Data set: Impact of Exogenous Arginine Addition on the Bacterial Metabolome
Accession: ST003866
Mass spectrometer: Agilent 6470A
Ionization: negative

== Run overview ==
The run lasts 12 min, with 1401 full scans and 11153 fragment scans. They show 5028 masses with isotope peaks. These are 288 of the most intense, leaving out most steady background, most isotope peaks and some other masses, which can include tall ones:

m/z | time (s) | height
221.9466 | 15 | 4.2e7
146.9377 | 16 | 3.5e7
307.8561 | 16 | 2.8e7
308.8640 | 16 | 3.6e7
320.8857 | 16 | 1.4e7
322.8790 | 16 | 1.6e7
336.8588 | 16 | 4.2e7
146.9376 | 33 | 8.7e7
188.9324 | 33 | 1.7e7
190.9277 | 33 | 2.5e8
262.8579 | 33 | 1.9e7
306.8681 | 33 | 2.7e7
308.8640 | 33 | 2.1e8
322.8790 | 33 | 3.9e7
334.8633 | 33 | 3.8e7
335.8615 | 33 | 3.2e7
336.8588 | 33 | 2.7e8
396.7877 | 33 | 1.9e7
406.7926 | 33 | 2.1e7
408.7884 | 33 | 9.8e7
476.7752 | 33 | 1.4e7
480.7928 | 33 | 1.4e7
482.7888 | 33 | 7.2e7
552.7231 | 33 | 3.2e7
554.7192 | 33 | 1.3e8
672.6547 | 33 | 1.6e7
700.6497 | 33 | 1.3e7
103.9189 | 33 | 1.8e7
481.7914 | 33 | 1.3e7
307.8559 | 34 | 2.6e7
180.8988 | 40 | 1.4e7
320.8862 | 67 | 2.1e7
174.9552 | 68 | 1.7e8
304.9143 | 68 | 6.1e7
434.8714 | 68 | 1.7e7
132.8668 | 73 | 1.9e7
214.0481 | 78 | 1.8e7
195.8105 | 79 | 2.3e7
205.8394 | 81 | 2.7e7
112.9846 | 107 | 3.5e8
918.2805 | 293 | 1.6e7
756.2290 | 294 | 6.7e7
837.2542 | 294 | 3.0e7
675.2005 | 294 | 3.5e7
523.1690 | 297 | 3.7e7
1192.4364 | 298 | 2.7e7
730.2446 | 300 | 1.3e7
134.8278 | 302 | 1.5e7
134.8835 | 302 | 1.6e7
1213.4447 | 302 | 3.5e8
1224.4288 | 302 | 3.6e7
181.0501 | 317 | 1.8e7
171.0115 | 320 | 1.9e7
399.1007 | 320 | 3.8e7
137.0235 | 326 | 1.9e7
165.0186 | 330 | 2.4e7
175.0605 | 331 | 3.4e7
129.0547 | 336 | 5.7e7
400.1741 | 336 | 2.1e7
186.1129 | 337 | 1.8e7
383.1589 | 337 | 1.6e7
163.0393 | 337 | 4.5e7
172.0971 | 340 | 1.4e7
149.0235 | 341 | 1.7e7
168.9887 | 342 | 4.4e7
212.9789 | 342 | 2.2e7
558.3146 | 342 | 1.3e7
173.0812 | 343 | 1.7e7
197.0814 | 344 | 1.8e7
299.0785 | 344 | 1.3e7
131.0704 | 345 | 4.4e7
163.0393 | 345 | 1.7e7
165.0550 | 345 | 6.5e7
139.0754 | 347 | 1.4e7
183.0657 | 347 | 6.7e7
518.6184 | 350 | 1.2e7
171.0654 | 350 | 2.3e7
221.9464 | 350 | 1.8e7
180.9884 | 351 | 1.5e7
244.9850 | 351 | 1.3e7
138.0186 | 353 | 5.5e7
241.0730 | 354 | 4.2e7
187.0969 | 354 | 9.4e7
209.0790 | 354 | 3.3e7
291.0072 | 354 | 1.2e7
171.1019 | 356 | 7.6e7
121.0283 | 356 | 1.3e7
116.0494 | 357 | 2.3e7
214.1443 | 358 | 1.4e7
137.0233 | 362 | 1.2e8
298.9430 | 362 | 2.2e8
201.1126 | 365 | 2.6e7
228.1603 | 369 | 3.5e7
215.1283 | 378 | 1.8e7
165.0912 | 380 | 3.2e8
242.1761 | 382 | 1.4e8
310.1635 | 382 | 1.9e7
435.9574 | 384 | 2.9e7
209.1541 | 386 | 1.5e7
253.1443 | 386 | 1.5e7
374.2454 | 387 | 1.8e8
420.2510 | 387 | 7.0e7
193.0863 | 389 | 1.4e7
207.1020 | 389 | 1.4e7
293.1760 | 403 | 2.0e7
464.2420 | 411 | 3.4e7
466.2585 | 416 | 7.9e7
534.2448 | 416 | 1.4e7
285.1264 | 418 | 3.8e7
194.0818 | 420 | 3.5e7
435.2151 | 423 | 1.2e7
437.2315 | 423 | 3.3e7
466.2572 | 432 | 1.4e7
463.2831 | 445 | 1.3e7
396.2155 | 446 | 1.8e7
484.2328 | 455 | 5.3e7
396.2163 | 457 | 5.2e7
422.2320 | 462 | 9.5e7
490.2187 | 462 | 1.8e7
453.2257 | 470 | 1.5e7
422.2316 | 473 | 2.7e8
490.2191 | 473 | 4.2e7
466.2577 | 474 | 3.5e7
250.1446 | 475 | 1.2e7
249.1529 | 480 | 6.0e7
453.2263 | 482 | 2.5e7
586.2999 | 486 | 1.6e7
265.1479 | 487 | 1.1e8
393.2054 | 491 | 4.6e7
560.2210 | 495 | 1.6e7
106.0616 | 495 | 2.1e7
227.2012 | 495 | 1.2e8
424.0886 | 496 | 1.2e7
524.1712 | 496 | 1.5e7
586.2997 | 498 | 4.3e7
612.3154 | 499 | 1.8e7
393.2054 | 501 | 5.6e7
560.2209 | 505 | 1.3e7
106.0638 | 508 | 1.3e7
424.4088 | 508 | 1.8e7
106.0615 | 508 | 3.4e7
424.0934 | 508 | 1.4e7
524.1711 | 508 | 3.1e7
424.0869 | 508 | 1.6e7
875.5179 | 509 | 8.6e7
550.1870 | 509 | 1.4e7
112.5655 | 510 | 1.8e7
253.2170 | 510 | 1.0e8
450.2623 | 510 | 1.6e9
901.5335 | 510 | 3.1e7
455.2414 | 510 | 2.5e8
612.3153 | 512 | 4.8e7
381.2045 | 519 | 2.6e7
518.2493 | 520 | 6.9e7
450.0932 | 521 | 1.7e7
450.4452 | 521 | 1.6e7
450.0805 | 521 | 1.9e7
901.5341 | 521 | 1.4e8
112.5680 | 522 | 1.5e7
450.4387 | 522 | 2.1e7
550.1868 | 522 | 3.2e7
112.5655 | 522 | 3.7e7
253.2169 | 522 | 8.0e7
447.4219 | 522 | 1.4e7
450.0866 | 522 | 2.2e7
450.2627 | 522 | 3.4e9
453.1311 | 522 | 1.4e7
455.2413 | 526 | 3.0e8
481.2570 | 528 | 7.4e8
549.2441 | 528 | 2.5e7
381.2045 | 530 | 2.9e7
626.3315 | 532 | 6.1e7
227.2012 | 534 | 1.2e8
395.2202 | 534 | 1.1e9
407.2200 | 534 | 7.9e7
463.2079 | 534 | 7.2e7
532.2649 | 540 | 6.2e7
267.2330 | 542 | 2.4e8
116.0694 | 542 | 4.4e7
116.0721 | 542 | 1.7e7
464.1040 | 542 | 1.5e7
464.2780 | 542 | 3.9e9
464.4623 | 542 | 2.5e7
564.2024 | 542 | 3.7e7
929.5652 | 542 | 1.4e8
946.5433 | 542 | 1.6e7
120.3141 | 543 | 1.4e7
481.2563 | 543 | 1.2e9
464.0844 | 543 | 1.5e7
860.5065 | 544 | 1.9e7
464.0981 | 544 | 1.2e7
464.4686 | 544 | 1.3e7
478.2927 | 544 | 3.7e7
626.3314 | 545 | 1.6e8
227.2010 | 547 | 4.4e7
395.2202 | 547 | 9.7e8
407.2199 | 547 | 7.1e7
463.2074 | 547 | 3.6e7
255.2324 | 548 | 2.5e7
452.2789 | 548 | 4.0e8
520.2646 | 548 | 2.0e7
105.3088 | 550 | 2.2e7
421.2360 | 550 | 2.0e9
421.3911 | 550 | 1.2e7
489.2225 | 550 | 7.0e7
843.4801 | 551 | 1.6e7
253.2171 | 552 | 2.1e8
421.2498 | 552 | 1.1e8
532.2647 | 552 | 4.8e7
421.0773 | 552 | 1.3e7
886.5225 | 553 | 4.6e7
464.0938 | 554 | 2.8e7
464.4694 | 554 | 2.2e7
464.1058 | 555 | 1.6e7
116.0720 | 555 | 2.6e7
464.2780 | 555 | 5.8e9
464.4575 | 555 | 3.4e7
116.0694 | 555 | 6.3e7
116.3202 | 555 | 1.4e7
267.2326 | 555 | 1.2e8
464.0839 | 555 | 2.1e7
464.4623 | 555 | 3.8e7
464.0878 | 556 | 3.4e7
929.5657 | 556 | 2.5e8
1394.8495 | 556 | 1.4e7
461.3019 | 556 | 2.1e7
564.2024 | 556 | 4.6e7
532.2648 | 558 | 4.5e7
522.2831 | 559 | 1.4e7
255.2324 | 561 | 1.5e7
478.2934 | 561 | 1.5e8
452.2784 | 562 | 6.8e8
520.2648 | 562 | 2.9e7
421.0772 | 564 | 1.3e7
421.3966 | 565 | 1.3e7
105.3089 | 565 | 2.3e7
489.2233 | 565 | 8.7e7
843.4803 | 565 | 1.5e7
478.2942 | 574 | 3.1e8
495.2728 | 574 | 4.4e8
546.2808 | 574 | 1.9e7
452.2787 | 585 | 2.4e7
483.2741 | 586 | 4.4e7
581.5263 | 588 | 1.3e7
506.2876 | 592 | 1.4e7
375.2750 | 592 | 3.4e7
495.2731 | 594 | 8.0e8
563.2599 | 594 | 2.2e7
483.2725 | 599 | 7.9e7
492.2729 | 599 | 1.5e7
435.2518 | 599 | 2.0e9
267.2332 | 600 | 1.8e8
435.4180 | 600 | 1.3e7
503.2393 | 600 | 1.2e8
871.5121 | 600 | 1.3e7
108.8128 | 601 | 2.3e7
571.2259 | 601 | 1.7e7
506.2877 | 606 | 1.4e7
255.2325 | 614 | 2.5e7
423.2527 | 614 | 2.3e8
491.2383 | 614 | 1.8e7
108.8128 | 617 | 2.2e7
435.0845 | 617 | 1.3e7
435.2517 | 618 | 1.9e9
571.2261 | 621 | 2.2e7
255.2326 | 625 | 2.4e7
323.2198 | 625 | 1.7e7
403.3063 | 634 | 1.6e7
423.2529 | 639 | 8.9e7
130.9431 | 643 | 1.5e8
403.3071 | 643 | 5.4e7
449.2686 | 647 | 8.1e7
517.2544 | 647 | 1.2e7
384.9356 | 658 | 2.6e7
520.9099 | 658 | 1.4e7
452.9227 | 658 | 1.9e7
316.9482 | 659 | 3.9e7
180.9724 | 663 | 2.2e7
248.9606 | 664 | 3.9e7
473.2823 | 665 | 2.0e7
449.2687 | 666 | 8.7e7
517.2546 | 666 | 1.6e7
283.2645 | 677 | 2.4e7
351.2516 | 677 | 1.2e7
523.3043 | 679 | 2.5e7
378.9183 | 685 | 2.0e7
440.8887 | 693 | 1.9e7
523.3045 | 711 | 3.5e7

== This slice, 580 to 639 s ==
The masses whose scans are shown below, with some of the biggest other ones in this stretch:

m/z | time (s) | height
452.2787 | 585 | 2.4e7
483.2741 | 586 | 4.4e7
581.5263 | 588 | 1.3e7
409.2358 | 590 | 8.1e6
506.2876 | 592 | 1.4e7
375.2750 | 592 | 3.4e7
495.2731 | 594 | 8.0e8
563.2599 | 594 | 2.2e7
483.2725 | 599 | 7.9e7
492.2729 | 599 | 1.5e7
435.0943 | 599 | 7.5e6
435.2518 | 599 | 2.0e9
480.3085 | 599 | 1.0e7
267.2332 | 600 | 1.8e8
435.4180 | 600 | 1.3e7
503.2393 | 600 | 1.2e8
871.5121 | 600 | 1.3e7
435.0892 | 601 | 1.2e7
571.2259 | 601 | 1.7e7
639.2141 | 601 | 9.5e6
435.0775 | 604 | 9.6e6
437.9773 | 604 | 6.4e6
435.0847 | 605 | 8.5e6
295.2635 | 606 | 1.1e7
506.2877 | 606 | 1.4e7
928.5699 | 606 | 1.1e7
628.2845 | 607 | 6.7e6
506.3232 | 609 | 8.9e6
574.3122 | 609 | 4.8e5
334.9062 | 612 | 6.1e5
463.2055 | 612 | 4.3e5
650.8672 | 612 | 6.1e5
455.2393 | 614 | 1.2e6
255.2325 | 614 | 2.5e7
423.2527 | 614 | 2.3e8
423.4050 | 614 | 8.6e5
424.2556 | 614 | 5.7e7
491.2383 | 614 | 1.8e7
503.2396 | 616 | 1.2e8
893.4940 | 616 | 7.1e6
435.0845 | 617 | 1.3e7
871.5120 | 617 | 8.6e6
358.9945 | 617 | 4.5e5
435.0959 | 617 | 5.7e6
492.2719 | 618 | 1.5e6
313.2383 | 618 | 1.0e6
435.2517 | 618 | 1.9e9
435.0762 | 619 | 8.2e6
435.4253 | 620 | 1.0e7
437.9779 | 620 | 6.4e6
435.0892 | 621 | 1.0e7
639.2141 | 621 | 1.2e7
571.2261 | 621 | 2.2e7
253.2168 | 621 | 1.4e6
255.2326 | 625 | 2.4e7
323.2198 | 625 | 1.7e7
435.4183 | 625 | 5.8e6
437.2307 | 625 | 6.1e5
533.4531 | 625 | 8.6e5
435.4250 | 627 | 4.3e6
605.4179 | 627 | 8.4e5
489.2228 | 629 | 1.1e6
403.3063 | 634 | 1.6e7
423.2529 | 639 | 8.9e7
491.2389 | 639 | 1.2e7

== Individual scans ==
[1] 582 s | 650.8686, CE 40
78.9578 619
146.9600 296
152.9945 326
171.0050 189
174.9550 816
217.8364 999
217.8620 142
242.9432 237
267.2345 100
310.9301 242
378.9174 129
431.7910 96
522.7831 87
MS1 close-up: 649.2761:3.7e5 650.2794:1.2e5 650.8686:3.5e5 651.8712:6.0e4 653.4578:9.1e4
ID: Likely inorganic or metal-containing ion. (p = 0.80)

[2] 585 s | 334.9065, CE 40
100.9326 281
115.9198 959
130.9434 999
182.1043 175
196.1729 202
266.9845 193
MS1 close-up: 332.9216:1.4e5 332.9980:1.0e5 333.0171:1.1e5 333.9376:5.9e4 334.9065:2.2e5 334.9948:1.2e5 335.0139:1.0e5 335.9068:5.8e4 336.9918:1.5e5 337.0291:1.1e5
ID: Likely inorganic or metal-containing ion. (p = 0.80) The spectrum may be mixed.

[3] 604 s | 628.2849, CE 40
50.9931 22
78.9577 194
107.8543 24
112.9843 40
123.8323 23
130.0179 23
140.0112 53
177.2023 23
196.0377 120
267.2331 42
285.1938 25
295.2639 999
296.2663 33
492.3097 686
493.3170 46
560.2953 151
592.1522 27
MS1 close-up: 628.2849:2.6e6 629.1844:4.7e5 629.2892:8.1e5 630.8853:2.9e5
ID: The ion is C28H48NNaO11P-. Another ion of the same compound would help confirm this. (p = 0.91).
Assigned peaks:
- m/z 78.9577 O3P-
- m/z 112.9843 C2H2NaO4-
- m/z 267.2331 C17H31O2-
- m/z 295.2639 C19H35O2-

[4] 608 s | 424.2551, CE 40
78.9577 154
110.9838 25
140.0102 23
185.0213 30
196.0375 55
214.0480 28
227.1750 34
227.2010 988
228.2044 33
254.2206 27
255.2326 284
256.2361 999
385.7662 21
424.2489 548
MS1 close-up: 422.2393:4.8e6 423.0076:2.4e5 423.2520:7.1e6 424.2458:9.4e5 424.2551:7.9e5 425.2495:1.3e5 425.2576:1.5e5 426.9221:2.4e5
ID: The ion is C20H40O7P-. (p = 0.98) Class: Glycerophospholipids. The selected precursor is its M+1 isotope peak. The spectrum may be mixed.

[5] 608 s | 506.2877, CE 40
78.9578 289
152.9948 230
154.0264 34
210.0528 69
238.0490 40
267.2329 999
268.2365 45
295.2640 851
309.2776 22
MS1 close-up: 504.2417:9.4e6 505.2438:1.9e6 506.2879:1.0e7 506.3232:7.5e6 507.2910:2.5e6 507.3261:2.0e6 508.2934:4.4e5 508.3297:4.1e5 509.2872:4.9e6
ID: Likely formula C24H46NO8P ([M-H]-, ion C24H45NO8P-). (p = 0.96). Class: Glycerophospholipids.
Assigned peaks:
- m/z 78.9578 O3P-
- m/z 152.9948 C3H6O5P-
- m/z 210.0528 C6H13NO5P-
- m/z 267.2329 C17H31O2-
- m/z 295.2640 C19H35O2-
Candidates for C24H46NO8P [M-H]-, with the chance of each:
- CCCCCCCC=CCCCCCCCC(=O)OCC(O)COP(=O)(O)OCCNC(C)=O (17%)
- CCCCCCC1CC1CCCCCCCC(=O)OCC(COP(=O)(O)OCCNC)OC=O (in silico) (4%)
- CCCCCCCC=CCCCCCCCC(=O)NCCOP(=O)(O)OCC(O)COC(C)=O (3%)
- none of these (76%)

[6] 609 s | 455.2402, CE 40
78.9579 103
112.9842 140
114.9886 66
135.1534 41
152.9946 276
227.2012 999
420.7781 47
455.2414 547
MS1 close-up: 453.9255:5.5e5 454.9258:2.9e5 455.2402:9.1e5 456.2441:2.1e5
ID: The ion is C20H40O9P-. (p = 1.00). Class: Glycerophospholipids.
Assigned peaks:
- m/z 78.9579 O3P-
- m/z 152.9946 C3H6O5P-
- m/z 227.2012 C14H27O2-
- m/z 455.2414 C20H40O9P- precursor

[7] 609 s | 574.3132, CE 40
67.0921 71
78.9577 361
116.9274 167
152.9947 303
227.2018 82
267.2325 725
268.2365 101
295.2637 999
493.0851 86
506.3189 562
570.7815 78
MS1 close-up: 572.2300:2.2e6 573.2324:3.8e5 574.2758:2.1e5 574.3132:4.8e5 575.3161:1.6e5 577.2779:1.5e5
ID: Tentative composition C28H49NO9P-. Another ion of the same compound would help confirm this. (p = 0.80).
Assigned peaks:
- m/z 78.9577 O3P-
- m/z 152.9947 C3H6O5P-
- m/z 227.2018 C14H27O2-
- m/z 267.2325 C17H31O2-
- m/z 295.2637 C19H35O2-

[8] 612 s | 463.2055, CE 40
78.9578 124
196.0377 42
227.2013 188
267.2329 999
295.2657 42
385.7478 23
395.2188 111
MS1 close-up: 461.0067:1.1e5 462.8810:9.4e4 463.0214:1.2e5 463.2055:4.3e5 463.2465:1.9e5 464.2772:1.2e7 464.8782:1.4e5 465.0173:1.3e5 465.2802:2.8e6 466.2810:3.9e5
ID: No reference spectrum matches. Ranked ion formulas (unconfirmed): C21H36O9P-, score 0.19; C21H37O7P2-, score 0.11.

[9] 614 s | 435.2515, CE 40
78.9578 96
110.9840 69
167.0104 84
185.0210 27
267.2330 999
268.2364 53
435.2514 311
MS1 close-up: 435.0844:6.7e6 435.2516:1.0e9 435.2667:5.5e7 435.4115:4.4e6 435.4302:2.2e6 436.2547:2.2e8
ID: Lipid LPA 18:1 (C21H41O7P, [M-H]-); chains and positions are not fixed. (p = 0.94).
Assigned peaks:
- m/z 78.9578 O3P-
- m/z 110.9840 CH4O4P-
- m/z 167.0104 C4H8O5P-
- m/z 267.2330 C17H31O2-
- m/z 435.2514 C21H40O7P- precursor

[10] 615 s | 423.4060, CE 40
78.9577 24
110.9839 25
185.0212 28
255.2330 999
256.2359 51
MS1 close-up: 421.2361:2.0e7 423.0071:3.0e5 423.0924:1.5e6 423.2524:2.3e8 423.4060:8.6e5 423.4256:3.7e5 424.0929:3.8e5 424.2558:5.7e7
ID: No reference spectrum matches. Ranked ion formulas (unconfirmed): C25H51N4O-, score 0.65. Top candidate: [M-H]- of C25H52N4O. The spectrum may be mixed.

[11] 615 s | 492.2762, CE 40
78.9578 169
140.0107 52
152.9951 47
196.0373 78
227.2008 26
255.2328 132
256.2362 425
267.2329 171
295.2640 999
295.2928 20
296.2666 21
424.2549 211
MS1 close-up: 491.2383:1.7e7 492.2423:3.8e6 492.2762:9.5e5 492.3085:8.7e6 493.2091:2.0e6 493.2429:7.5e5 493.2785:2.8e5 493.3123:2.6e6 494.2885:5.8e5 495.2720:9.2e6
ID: Tentative composition C23H43NO8P-. (p = 0.55) The spectrum may be mixed.
Assigned peaks:
- m/z 78.9578 O3P-
- m/z 140.0107 C2H7NO4P-
- m/z 152.9951 C3H6O5P-
- m/z 196.0373 C5H11NO5P-
- m/z 255.2328 C16H31O2-
- m/z 267.2329 C17H31O2-
- m/z 295.2640 C19H35O2-
Candidates for C23H44NO8P [M-H]-, with the chance of each:
- CCCCCCC=CCCCCCCCC(=O)NCCOP(=O)(O)OCC(O)COC(C)=O (4%)
- CCCCCCCCC=CCCCCCCCC(=O)OCCOP(=O)(O)OCC(N)C(=O)O (4%)
- CCCCCCC1CC1CCCCCCCC(=O)OCC(COP(=O)(O)OCCN)OC=O (in silico) (3%)
- none of these (89%)

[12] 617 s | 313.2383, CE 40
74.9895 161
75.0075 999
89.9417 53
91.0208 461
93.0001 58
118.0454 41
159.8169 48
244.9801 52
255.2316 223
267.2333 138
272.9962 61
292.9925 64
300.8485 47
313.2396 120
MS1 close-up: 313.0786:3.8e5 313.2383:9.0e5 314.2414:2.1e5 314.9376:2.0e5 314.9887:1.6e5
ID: The ion is C18H33O4-. (p = 0.94).
Assigned peaks:
- m/z 75.0075 C2H3O3-
- m/z 255.2316 C16H31O2-
- m/z 267.2333 C17H31O2-
- m/z 313.2396 C18H33O4- precursor

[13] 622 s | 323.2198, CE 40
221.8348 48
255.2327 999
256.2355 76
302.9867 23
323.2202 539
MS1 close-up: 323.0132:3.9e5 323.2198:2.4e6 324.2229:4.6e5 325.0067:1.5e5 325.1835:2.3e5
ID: The ion is C17H32NaO4-. (p = 0.94). Class: Fatty Acyls. Another ion of the same compound would help confirm this.
Assigned peaks:
- m/z 255.2327 C16H31O2-
- m/z 323.2202 C17H32NaO4- precursor

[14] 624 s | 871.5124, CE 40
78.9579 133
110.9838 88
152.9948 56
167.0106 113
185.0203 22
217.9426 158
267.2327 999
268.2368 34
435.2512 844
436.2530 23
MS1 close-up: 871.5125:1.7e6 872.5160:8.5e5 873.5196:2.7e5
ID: Comes out with scan 9, and together they fit one molecule, C21H41O7P, as [M-H]- there and [2M-H]- here. The ion is then C42H81O14P2-.
Assigned peaks:
- m/z 78.9579 O3P-
- m/z 110.9838 CH4O4P-
- m/z 152.9948 C3H6O5P-
- m/z 167.0106 C4H8O5P-
- m/z 267.2327 C17H31O2-

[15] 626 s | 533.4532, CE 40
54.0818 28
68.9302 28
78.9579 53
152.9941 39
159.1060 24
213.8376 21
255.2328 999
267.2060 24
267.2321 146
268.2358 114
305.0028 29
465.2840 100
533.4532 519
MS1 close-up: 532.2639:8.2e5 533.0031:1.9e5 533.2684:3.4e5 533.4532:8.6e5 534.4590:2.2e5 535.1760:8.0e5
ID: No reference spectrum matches. Ranked ion formulas (unconfirmed): C29H61N2O6-, score 0.18.

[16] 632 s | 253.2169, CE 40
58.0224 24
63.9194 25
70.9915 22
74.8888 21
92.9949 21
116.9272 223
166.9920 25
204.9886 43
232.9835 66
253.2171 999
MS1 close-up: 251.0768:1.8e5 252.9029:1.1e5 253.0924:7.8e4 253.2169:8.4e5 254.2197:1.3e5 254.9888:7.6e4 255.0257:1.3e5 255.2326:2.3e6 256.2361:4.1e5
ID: The ion is C16H29O2-. May be an in-source fragment.

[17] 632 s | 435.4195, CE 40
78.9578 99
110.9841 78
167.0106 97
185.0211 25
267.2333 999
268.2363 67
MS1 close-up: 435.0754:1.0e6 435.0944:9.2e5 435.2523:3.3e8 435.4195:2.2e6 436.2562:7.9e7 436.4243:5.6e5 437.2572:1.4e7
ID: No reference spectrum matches. Ranked ion formulas (unconfirmed): C29H55O2-, score 0.66. Top candidate: [M-H]- of C29H56O2. The spectrum may be mixed.

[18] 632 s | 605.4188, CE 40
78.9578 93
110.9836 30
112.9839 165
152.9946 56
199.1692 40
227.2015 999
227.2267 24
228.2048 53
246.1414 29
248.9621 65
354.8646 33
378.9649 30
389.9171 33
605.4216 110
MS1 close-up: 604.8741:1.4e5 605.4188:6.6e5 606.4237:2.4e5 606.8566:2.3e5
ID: Likely formula C32H63O8P ([M-H]-, ion C32H62O8P-). (p = 0.95). Class: Glycerophospholipids.
Assigned peaks:
- m/z 78.9578 O3P-
- m/z 152.9946 C3H6O5P-
- m/z 199.1692 C12H23O2-
- m/z 227.2015 C14H27O2-
- m/z 605.4216 C32H62O8P- precursor

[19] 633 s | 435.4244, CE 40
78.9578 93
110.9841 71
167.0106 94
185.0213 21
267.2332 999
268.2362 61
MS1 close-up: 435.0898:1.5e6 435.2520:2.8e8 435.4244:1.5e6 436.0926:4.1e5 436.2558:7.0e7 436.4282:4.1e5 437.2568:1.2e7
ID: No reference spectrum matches. Ranked ion formulas (unconfirmed): C29H55O2-, score 0.33. The spectrum may be mixed.

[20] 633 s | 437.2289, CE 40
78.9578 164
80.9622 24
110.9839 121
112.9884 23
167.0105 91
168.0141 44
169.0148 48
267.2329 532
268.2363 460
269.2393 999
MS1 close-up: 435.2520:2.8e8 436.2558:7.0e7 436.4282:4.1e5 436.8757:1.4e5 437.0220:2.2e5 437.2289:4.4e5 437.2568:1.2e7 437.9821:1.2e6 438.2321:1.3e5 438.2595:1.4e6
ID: The ion is C20H38O8P-. Another ion of the same compound would help confirm this. (p = 0.92).
Assigned peaks:
- m/z 78.9578 O3P-
- m/z 110.9839 CH4O4P-
- m/z 167.0105 C4H8O5P-
- m/z 169.0148 C7H5O5-
- m/z 267.2329 C17H31O2-

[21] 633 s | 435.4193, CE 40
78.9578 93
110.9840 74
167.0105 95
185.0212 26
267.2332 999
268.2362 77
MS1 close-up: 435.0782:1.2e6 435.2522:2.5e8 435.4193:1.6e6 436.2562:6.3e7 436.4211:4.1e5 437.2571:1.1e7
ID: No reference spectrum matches. Ranked ion formulas (unconfirmed): C29H55O2-, score 0.60. Top candidate: [M-H]- of C29H56O2. The spectrum may be mixed.

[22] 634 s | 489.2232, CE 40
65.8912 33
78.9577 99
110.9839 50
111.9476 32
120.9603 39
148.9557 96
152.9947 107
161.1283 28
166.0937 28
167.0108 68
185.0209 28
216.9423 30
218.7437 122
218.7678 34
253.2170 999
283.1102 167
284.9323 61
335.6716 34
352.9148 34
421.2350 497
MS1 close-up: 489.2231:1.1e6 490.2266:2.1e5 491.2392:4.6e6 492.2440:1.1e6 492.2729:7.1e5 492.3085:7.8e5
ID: Likely formula C20H39O7P ([M-H+HCOONa]-, ion C21H39NaO9P-). Another ion of the same compound would help confirm this. (p = 0.77).
Assigned peaks:
- m/z 78.9577 O3P-
- m/z 253.2170 C16H29O2-

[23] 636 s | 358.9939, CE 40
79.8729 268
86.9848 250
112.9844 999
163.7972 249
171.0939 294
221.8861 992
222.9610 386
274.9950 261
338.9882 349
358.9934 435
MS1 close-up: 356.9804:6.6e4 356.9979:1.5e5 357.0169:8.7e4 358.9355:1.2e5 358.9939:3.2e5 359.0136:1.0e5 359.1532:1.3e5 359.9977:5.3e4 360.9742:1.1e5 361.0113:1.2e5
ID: Likely inorganic or metal-containing ion. (p = 0.65) The spectrum may be mixed.

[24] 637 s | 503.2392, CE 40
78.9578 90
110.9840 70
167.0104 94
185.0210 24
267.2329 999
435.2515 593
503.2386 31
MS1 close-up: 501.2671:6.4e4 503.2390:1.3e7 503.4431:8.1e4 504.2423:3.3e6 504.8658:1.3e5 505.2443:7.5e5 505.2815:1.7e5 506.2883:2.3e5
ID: This mass peaks at the same time as that of scan 9, and together they fit one molecule, C21H41O7P, as [M-H]- there and [M-H+HCOONa]- here. Likely the lipid LPA 18:1 (C21H41O7P, [M-H+HCOONa]-). Another ion of the same compound would help confirm this. (p = 0.83).
Assigned peaks:
- m/z 78.9578 O3P-
- m/z 267.2329 C17H31O2-
- m/z 503.2386 C22H41NaO9P- precursor

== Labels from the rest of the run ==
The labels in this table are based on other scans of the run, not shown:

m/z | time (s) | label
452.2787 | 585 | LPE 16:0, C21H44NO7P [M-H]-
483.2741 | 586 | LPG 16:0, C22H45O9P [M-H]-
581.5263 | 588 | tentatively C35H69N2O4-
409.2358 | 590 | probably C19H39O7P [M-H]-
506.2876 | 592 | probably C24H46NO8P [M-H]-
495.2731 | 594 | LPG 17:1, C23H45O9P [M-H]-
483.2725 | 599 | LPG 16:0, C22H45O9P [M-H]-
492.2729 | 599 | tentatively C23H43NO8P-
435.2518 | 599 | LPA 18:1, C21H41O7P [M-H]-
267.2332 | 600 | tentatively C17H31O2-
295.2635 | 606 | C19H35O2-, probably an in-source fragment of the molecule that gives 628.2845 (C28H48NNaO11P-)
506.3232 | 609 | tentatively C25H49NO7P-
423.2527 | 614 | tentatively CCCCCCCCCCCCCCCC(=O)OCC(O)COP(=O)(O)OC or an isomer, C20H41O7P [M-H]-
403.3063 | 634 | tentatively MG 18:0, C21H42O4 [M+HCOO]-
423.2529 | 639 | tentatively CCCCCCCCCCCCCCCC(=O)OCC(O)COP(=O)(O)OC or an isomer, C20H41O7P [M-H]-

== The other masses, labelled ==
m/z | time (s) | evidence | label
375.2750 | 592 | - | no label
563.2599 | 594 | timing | probably [M-H+HCOONa]- of the molecule that gives 495.2731 (LPG 17:1)
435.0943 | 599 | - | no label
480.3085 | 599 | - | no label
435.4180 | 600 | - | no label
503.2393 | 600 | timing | probably [M-H+HCOONa]- of the molecule that gives 435.2518 (LPA 18:1)
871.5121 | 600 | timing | probably [2M-H]- of the molecule that gives 435.2518 (LPA 18:1)
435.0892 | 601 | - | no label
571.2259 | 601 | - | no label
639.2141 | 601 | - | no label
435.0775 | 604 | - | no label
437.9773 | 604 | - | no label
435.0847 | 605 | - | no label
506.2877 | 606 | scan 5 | probably C24H46NO8P [M-H]-
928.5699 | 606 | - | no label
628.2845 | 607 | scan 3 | probably C28H48NNaO11P-
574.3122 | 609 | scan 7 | tentatively C28H49NO9P-
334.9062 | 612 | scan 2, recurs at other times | probably an inorganic or metal-containing ion (perhaps background, or a peak's tail)
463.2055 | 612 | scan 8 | no label
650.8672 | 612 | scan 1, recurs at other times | probably an inorganic or metal-containing ion (perhaps background, or a peak's tail)
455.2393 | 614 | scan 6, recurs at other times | C20H40O9P- (perhaps background, or a peak's tail)
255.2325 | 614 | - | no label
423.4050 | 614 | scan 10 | no label
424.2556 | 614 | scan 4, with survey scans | probably an isotope peak of 423.2527
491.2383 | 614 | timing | probably [M-H+HCOONa]- of the molecule that gives 423.2527 (tentatively CCCCCCCCCCCCCCCC(=O)OCC(O)COP(=O)(O)OC or an isomer)
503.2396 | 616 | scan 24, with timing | probably [M-H+HCOONa]- of the molecule that gives 435.2517 (LPA 18:1)
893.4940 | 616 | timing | probably [2M+Na-2H]- of the molecule that gives 435.2517 (LPA 18:1)
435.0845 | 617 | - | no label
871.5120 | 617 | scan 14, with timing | probably [2M-H]- of the molecule that gives 435.2517 (LPA 18:1)
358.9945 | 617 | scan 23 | probably an inorganic or metal-containing ion
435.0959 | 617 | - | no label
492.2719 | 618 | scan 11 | tentatively C23H43NO8P- (the spectrum may be mixed)
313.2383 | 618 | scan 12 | C18H33O4-
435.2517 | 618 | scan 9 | LPA 18:1, C21H41O7P [M-H]-
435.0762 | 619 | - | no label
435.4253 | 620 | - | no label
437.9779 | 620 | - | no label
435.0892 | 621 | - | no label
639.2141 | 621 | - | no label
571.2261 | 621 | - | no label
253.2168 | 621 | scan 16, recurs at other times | probably C16H29O2- (perhaps background, or a peak's tail)
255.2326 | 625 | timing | probably an in-source fragment of the molecule that gives 323.2198 (C17H32NaO4-)
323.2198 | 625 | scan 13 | probably C17H32NaO4-
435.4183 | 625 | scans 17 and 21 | no label
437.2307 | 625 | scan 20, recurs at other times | probably C20H38O8P- (perhaps background, or a peak's tail)
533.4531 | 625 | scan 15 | no label
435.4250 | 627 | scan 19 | no label
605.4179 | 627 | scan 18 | probably C32H63O8P [M-H]-
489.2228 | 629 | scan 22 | probably C20H39O7P [M-H+HCOONa]-
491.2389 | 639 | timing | probably [M-H+HCOONa]- of the molecule that gives 423.2529 (tentatively CCCCCCCCCCCCCCCC(=O)OCC(O)COP(=O)(O)OC or an isomer)

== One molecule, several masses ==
- At 594 s, 2 masses probably come from one molecule, LPG 17:1 (C23H45O9P): 495.2731 [M-H]- and 563.2599 [M-H+HCOONa]-.
- At 599 s, 3 masses probably come from one molecule, LPA 18:1 (C21H41O7P): 435.2518 [M-H]-, 503.2393 [M-H+HCOONa]- and 871.5121 [2M-H]-.
- At 614 s, 2 masses probably come from one molecule, tentatively CCCCCCCCCCCCCCCC(=O)OCC(O)COP(=O)(O)OC or an isomer (C20H41O7P): 423.2527 [M-H]- and 491.2383 [M-H+HCOONa]-.
- At 618 s, 4 masses probably come from one molecule, LPA 18:1 (C21H41O7P): 435.2517 [M-H]-, 503.2396 [M-H+HCOONa]-, 871.5120 [2M-H]- and 893.4940 [2M+Na-2H]-.
- At 639 s, 2 masses probably come from one molecule, tentatively CCCCCCCCCCCCCCCC(=O)OCC(O)COP(=O)(O)OC or an isomer (C20H41O7P): 423.2529 [M-H]- and 491.2389 [M-H+HCOONa]-.